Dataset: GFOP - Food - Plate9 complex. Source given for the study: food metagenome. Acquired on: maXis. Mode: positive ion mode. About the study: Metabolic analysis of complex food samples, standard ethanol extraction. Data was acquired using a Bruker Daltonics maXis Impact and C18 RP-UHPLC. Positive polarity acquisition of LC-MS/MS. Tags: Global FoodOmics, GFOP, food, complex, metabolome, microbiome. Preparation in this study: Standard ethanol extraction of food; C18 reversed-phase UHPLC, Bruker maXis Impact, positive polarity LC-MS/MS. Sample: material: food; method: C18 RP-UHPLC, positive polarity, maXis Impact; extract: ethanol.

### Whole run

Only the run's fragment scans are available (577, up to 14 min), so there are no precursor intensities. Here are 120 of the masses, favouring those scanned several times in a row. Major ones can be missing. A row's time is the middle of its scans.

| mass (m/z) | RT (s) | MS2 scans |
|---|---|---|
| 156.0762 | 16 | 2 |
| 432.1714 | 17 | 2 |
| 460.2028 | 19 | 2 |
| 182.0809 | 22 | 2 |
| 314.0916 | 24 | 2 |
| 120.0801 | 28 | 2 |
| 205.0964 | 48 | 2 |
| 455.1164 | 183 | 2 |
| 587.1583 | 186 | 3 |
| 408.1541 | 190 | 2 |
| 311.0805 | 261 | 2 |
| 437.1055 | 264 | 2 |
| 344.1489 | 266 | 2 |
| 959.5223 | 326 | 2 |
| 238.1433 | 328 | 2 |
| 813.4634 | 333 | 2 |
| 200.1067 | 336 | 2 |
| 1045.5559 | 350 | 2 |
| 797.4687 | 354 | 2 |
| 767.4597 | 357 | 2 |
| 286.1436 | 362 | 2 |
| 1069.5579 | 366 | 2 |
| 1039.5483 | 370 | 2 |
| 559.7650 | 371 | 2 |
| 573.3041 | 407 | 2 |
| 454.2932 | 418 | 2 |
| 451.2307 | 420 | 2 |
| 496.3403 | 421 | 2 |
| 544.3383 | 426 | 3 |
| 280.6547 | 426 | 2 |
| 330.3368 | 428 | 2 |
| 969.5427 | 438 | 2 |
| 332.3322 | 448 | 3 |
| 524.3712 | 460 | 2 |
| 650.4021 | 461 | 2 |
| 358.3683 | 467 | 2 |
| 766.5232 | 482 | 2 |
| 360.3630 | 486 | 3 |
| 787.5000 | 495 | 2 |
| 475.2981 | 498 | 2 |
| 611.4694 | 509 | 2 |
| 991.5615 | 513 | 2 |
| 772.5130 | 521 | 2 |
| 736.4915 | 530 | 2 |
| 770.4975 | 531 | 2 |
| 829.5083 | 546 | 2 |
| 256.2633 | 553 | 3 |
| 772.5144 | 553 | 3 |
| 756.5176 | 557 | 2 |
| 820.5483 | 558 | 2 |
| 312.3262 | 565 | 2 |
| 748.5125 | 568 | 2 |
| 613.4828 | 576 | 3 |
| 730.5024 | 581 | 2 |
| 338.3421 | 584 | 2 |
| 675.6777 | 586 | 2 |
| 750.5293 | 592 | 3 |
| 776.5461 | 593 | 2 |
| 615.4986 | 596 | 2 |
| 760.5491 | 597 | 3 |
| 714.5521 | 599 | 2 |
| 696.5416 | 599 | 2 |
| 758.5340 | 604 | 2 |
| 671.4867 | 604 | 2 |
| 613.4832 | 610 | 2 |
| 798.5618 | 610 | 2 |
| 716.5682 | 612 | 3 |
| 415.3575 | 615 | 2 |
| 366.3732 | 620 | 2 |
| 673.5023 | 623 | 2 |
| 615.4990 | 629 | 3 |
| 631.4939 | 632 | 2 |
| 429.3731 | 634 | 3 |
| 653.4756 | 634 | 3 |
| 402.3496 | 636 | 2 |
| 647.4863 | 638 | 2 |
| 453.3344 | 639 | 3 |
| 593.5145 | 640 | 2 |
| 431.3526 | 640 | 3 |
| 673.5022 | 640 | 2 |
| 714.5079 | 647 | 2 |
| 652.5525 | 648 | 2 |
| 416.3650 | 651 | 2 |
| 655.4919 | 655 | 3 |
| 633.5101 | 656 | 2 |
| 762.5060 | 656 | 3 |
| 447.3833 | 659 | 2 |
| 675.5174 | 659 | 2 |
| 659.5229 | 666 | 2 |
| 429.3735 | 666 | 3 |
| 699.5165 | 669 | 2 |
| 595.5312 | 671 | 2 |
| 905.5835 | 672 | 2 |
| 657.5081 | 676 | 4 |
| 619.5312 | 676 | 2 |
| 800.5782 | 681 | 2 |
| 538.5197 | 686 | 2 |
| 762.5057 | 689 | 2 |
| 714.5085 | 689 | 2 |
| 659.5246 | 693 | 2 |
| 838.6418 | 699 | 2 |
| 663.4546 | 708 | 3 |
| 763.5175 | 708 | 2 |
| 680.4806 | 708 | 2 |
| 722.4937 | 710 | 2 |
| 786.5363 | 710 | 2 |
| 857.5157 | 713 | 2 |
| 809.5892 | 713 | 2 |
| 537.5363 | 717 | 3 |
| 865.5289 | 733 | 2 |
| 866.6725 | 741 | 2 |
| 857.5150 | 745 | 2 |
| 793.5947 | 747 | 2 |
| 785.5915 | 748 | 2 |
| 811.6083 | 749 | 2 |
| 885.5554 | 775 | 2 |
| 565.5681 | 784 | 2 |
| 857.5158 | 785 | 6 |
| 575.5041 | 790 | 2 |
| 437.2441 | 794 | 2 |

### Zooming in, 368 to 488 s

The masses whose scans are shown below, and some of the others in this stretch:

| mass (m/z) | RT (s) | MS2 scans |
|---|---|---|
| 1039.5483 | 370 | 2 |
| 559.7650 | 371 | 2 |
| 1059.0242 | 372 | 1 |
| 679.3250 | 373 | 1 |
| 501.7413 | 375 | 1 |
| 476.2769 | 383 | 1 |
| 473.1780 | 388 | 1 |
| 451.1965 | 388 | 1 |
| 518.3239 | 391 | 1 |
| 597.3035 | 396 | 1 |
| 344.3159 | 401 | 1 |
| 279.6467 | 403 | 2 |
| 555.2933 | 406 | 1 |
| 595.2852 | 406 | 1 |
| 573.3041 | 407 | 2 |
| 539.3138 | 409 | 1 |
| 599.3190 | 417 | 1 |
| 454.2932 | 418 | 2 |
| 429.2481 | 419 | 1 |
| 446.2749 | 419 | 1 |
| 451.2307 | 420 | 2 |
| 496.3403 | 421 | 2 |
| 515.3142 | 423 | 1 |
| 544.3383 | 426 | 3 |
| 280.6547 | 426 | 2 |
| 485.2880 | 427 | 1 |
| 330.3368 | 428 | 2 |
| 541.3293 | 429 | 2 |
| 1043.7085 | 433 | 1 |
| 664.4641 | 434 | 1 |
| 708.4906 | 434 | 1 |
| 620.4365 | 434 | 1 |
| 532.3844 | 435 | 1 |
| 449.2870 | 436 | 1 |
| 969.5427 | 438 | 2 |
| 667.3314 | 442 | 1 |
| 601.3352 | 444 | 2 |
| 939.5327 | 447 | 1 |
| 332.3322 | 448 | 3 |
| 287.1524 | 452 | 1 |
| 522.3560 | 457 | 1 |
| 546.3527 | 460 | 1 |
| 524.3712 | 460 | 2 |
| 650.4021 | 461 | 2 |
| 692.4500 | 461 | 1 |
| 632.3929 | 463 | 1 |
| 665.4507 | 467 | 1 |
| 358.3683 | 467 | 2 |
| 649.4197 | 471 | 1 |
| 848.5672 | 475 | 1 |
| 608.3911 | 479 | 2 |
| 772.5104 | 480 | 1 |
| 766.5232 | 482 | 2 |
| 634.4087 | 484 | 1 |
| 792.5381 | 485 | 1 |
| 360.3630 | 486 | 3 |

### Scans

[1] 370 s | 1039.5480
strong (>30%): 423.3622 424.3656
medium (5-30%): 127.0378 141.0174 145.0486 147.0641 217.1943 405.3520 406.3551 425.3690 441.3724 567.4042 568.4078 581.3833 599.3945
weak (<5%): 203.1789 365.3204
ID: Likely 3-Rha(1-2)Ara(1-2)GluA-22-DDMP Soyasaponenol B (NMR), CC1=C(O)C(=O)CC(OC2CC(C)(C)CC3C4=CCC5C6(C)CCC(OC7OC(C(=O)O)C(O)C(O)C7OC7OCC(O)C(O)C7OC7OC(C)C(O)C(O)C7O)C(C)(CO)C6CCC5(C)C4(C)CCC23C)O1 or a close isomer (C53H82O20, [M+H]+).
Peak assignments: m/z 127.0378 C6H7O3+; m/z 141.0174 C6H5O4+; m/z 145.0486 C6H9O4+; m/z 147.0641 C6H11O4+; m/z 203.1789 C15H23+; m/z 217.1943 C16H25+; m/z 365.3204 C27H41+; m/z 405.3520 C30H45+; m/z 423.3622 C30H47O+; m/z 441.3724 C30H49O2+

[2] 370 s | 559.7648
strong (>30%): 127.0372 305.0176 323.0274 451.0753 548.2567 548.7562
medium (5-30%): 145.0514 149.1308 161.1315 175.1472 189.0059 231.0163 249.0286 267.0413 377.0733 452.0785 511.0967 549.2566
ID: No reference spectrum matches. No confident formula. Low-mass fragments fit 161.1315 C12H17+.

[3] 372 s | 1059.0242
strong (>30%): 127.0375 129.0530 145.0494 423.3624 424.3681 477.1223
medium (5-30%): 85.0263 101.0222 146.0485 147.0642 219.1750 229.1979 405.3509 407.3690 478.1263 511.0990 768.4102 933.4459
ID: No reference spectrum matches. No confident formula. Low-mass fragments fit 101.0222 C4H5O3+.

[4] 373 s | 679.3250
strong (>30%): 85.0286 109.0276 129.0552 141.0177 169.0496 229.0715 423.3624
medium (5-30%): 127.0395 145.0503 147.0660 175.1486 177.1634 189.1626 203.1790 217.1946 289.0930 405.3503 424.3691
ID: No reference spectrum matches. No confident formula. Low-mass fragments fit 85.0286 C4H5O2+.

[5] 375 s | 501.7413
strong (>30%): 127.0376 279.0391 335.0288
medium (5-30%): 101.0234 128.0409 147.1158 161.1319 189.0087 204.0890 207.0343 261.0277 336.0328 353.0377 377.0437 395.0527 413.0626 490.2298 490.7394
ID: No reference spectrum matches. No confident formula. Low-mass fragments fit 161.1319 C12H17+, 147.1158 C11H15+, 101.0234 C4H5O3+.

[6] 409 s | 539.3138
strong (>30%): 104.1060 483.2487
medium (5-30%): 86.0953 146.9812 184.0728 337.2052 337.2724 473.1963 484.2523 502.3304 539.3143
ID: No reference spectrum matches. No confident formula. Precursor loses C4H8 to 483.2487. Low-mass fragments fit 104.1060 C5H14NO+, 86.0953 C5H12N+.

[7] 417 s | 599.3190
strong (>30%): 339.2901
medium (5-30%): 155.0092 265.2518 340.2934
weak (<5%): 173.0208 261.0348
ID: The ion is C27H52O12P+.

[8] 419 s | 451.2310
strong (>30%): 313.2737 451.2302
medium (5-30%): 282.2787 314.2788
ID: The ion is C22H36NaO8+. Another ion of the same compound would help confirm this.

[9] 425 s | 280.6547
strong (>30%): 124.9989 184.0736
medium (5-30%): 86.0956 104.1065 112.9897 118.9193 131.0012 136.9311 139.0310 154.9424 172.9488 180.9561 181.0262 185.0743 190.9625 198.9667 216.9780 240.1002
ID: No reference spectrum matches. No confident formula.

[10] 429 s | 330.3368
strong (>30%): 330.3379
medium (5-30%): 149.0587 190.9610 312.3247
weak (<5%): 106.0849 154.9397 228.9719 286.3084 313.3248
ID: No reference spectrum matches. No confident formula. Precursor loses H2O to 312.3247. Low-mass fragments fit 106.0849 C4H12NO2+.

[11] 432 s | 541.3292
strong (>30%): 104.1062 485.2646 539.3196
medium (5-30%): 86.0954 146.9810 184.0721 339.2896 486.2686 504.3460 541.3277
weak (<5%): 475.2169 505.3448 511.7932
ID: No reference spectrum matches. No confident formula. Precursor loses C4H8 to 485.2646. Low-mass fragments fit 104.1062 C5H14NO+, 86.0954 C5H12N+.

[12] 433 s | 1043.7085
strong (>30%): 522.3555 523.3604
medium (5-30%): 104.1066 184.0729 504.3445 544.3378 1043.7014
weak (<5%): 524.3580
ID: The ion is C52H105N2O14P2+. Some main peaks are unassigned, so the spectrum may be mixed.

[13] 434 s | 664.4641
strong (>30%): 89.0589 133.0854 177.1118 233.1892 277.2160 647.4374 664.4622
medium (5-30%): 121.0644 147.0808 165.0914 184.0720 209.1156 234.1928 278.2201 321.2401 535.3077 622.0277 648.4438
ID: Tentatively Oxtoxynol-10, CC(C)(C)CC(C)(C)c1ccc(OCCOCCOCCOCCOCCOCCOCCOCCOCCOCCO)cc1 (C34H62O11, [M+NH4]+). Class: Benzene and substituted derivatives.
Structure candidates for C34H62O11 [M+NH4]+, most likely first: Oxtoxynol-10, CC(C)(C)CC(C)(C)c1ccc(OCCOCCOCCOCCOCCOCCOCCOCCOCCOCCO)cc1: 0.58; CCCCCCCCc1ccc(OCCOCCOCCOCCOCCOCCOCCOCCOCCOCCO)cc1: 0.10; CCCCCC(C)(C)c1ccc(OCCOCCOCCOCCOCCOCCOCCOCCOCCOCCO)cc1: 0.04; something else: 0.28
Peak assignments: m/z 89.0589 C4H9O2+; m/z 121.0644 C8H9O+; m/z 133.0854 C6H13O3+; m/z 177.1118 C8H17O4+; m/z 209.1156 C12H17O3+; m/z 233.1892 C16H25O+; m/z 277.2160 C18H29O2+; m/z 321.2401 C20H33O3+; m/z 535.3077 C26H47O11+; m/z 664.4622 precursor

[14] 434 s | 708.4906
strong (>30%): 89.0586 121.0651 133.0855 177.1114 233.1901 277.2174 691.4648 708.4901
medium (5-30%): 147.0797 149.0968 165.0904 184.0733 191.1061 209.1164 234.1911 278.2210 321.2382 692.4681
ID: Likely formula C36H66O12 ([M+NH4]+, ion C36H70NO12+).
Structure candidates for C36H66O12 [M+NH4]+, most likely first: Octoxynol-11, CC(C)(C)CC(C)(C)c1ccc(OCCOCCOCCOCCOCCOCCOCCOCCOCCOCCOCCO)cc1: 0.44; CCCCCCCCc1ccc(OCCOCCOCCOCCOCCOCCOCCOCCOCCOCCOCCO)cc1: 0.20; something else: 0.36
Peak assignments: m/z 89.0586 C4H9O2+; m/z 121.0651 C8H9O+; m/z 133.0855 C6H13O3+; m/z 147.0797 C10H11O+; m/z 165.0904 C10H13O2+; m/z 177.1114 C8H17O4+; m/z 191.1061 C12H15O2+; m/z 209.1164 C12H17O3+; m/z 233.1901 C16H25O+; m/z 708.4901 precursor

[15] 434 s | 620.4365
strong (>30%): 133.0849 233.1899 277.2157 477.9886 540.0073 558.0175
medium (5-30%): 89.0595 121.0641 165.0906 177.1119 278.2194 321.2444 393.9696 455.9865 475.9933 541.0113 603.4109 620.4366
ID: The ion is C32H62NO10+. Class: Benzene and substituted derivatives.
Peak assignments: m/z 89.0595 C4H9O2+; m/z 121.0641 C8H9O+; m/z 133.0849 C6H13O3+; m/z 165.0906 C10H13O2+; m/z 177.1119 C8H17O4+; m/z 233.1899 C16H25O+; m/z 277.2157 C18H29O2+; m/z 321.2444 C23H31N+•; m/z 603.4109 C32H59O10+ loss of NH3; m/z 620.4366 precursor

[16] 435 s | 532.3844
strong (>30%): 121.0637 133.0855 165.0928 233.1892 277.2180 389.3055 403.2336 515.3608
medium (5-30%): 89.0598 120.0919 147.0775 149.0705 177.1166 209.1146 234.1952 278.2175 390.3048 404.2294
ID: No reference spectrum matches. No confident formula. Low-mass fragments fit 133.0855 C6H13O3+, 89.0598 C4H9O2+.

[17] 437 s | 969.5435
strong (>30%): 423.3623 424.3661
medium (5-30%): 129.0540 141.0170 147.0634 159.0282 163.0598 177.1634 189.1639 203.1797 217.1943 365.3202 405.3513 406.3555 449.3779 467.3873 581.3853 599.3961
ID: Likely formula C50H80O18 ([M+H]+, ion C50H81O18+).
Peak assignments: m/z 129.0540 C6H9O3+; m/z 141.0170 C6H5O4+; m/z 159.0282 C6H7O5+; m/z 163.0598 C6H11O5+; m/z 177.1634 C13H21+; m/z 189.1639 C14H21+; m/z 217.1943 C16H25+; m/z 365.3202 C27H41+; m/z 405.3513 C30H45+; m/z 423.3623 C30H47O+; m/z 449.3779 C32H49O+; m/z 467.3873 C32H51O2+; m/z 581.3853 C29H57O11+; m/z 599.3961 C29H59O12+

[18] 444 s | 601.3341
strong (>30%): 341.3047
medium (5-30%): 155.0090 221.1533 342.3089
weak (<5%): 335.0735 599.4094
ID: Probably LPI 18:0, C27H53O12P, as [M+H]+.
Peak assignments: m/z 155.0090 C3H8O5P+; m/z 221.1533 C14H21O2+; m/z 335.0735 C9H20O11P+; m/z 341.3047 C21H41O3+

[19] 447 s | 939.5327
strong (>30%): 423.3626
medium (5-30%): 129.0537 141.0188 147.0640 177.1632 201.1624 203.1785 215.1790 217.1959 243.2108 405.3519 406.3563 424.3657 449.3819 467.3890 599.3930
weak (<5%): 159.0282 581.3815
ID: Best ion formula, uncertain: C49H79O17+.

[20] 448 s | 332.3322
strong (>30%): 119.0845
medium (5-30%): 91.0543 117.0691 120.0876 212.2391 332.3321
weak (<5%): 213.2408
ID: Likely Benzyl-dimethyl-tetradecylammonium, CCCCCCCCCCCCCC[N+](C)(C)Cc1ccccc1 or a close isomer (C23H42N, [M]+). Class: Benzene and substituted derivatives. This scan alone may not settle the call.
Peak assignments: m/z 91.0543 C7H7+; m/z 117.0691 C9H9+; m/z 119.0845 C9H11+; m/z 332.3321 precursor

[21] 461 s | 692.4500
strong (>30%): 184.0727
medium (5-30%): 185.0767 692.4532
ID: Best ion formula, uncertain: C35H67NO10P+.
Peak assignments: m/z 184.0727 C5H15NO4P+; m/z 692.4532 precursor

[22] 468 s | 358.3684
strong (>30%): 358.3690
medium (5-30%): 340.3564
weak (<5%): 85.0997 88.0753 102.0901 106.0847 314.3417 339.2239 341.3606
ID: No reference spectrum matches. No confident formula. Precursor loses H2O to 340.3564. Low-mass fragments fit 88.0753 C4H10NO+.

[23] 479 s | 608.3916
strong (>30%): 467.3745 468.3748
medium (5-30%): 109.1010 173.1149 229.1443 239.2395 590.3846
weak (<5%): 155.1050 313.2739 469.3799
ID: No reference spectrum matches. Candidate ion formulas, none certain: C37H54NO6+, score 0.32. Low-mass fragments fit 109.1010 C8H13+.

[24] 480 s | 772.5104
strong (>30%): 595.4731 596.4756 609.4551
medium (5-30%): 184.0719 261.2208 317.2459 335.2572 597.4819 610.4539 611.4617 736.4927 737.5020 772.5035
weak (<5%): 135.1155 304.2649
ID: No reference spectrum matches. No confident formula. Precursor loses C6H10O5 to 610.4539, C6H8O6 to 596.4756.

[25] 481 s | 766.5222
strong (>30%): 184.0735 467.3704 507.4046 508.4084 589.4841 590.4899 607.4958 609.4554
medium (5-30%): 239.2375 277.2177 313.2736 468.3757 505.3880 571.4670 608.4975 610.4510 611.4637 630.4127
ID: Tentatively the lipid PE 34:1;O3 (C39H76NO11P, [M+H]+).
Peak assignments: m/z 184.0735 C5H15NO4P+; m/z 313.2736 C19H37O3+; m/z 467.3704 C28H51O5+; m/z 507.4046 C31H55O5+; m/z 571.4670 C37H63O4+; m/z 611.4637 C32H68O8P+

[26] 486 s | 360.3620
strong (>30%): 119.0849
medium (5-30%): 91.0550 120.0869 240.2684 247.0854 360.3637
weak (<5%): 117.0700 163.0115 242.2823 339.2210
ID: The ion is C25H46N+. This scan alone may not settle the call.
Peak assignments: m/z 117.0700 C9H9+; m/z 119.0849 C9H11+; m/z 240.2684 C16H34N+; m/z 242.2823 C16H36N+; m/z 360.3637 precursor

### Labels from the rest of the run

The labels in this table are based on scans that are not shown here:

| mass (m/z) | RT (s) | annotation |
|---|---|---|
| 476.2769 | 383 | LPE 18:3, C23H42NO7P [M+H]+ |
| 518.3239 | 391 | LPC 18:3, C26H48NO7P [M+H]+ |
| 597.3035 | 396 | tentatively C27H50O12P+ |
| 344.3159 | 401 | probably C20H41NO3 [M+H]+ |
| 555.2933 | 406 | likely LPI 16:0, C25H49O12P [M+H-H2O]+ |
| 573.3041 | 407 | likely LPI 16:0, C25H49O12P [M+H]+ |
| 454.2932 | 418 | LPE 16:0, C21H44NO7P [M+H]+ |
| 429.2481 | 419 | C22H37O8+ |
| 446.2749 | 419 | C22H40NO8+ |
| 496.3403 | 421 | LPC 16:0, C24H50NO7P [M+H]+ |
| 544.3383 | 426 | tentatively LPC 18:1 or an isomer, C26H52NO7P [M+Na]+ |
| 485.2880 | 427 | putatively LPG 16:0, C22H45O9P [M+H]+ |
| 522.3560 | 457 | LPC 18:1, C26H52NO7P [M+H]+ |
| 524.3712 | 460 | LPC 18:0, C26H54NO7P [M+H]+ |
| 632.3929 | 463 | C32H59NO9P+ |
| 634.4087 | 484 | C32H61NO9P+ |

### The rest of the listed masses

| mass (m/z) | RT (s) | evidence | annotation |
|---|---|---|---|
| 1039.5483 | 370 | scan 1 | likely 3-Rha(1-2)Ara(1-2)GluA-22-DDMP Soyasaponenol B (NMR) or an isomer, C53H82O20 [M+H]+ |
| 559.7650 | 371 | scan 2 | no label |
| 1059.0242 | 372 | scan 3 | no label |
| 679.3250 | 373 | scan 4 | no label |
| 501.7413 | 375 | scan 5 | no label |
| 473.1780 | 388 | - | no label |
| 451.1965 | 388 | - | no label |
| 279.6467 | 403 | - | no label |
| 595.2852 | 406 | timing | probably [M+Na]+ of the molecule that gives 573.3041 (likely LPI 16:0) |
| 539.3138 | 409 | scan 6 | no label |
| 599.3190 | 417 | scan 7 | probably C27H52O12P+ |
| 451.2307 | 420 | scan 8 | probably C22H36NaO8+ |
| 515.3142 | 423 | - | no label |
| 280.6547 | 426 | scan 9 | no label |
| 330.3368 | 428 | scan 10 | no label |
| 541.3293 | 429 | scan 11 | no label |
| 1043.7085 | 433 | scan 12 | probably C52H105N2O14P2+ (the spectrum may be mixed) |
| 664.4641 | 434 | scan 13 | tentatively Oxtoxynol-10, C34H62O11 [M+NH4]+, usually a lab contaminant |
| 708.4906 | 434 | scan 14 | probably C36H66O12 [M+NH4]+ |
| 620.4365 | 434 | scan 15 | C32H62NO10+ |
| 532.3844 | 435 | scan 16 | no label |
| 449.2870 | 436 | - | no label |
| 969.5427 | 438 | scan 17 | probably C50H80O18 [M+H]+ |
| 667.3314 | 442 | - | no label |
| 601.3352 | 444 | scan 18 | likely LPI 18:0, C27H53O12P [M+H]+ |
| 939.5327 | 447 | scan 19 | tentatively C49H79O17+ |
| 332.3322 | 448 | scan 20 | likely Benzyl-dimethyl-tetradecylammonium or an isomer, C23H42N [M]+, usually a lab contaminant |
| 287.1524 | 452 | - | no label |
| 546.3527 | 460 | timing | probably [M+Na]+ of the molecule that gives 524.3712 (LPC 18:0) |
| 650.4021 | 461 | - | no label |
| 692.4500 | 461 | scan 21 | tentatively C35H67NO10P+ |
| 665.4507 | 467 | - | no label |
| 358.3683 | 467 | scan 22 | no label |
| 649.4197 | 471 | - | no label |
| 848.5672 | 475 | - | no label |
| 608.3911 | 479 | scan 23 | no label |
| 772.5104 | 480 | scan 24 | no label |
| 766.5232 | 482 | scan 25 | tentatively PE 34:1;O3, C39H76NO11P [M+H]+ |
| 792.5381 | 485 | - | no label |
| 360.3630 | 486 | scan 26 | probably C25H46N+ |

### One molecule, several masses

- At 407 s, 2 masses probably come from one molecule, likely LPI 16:0 (C25H49O12P): 573.3041 [M+H]+ and 595.2852 [M+Na]+.
- At 460 s, 2 masses probably come from one molecule, LPC 18:0 (C26H54NO7P): 524.3712 [M+H]+ and 546.3527 [M+Na]+.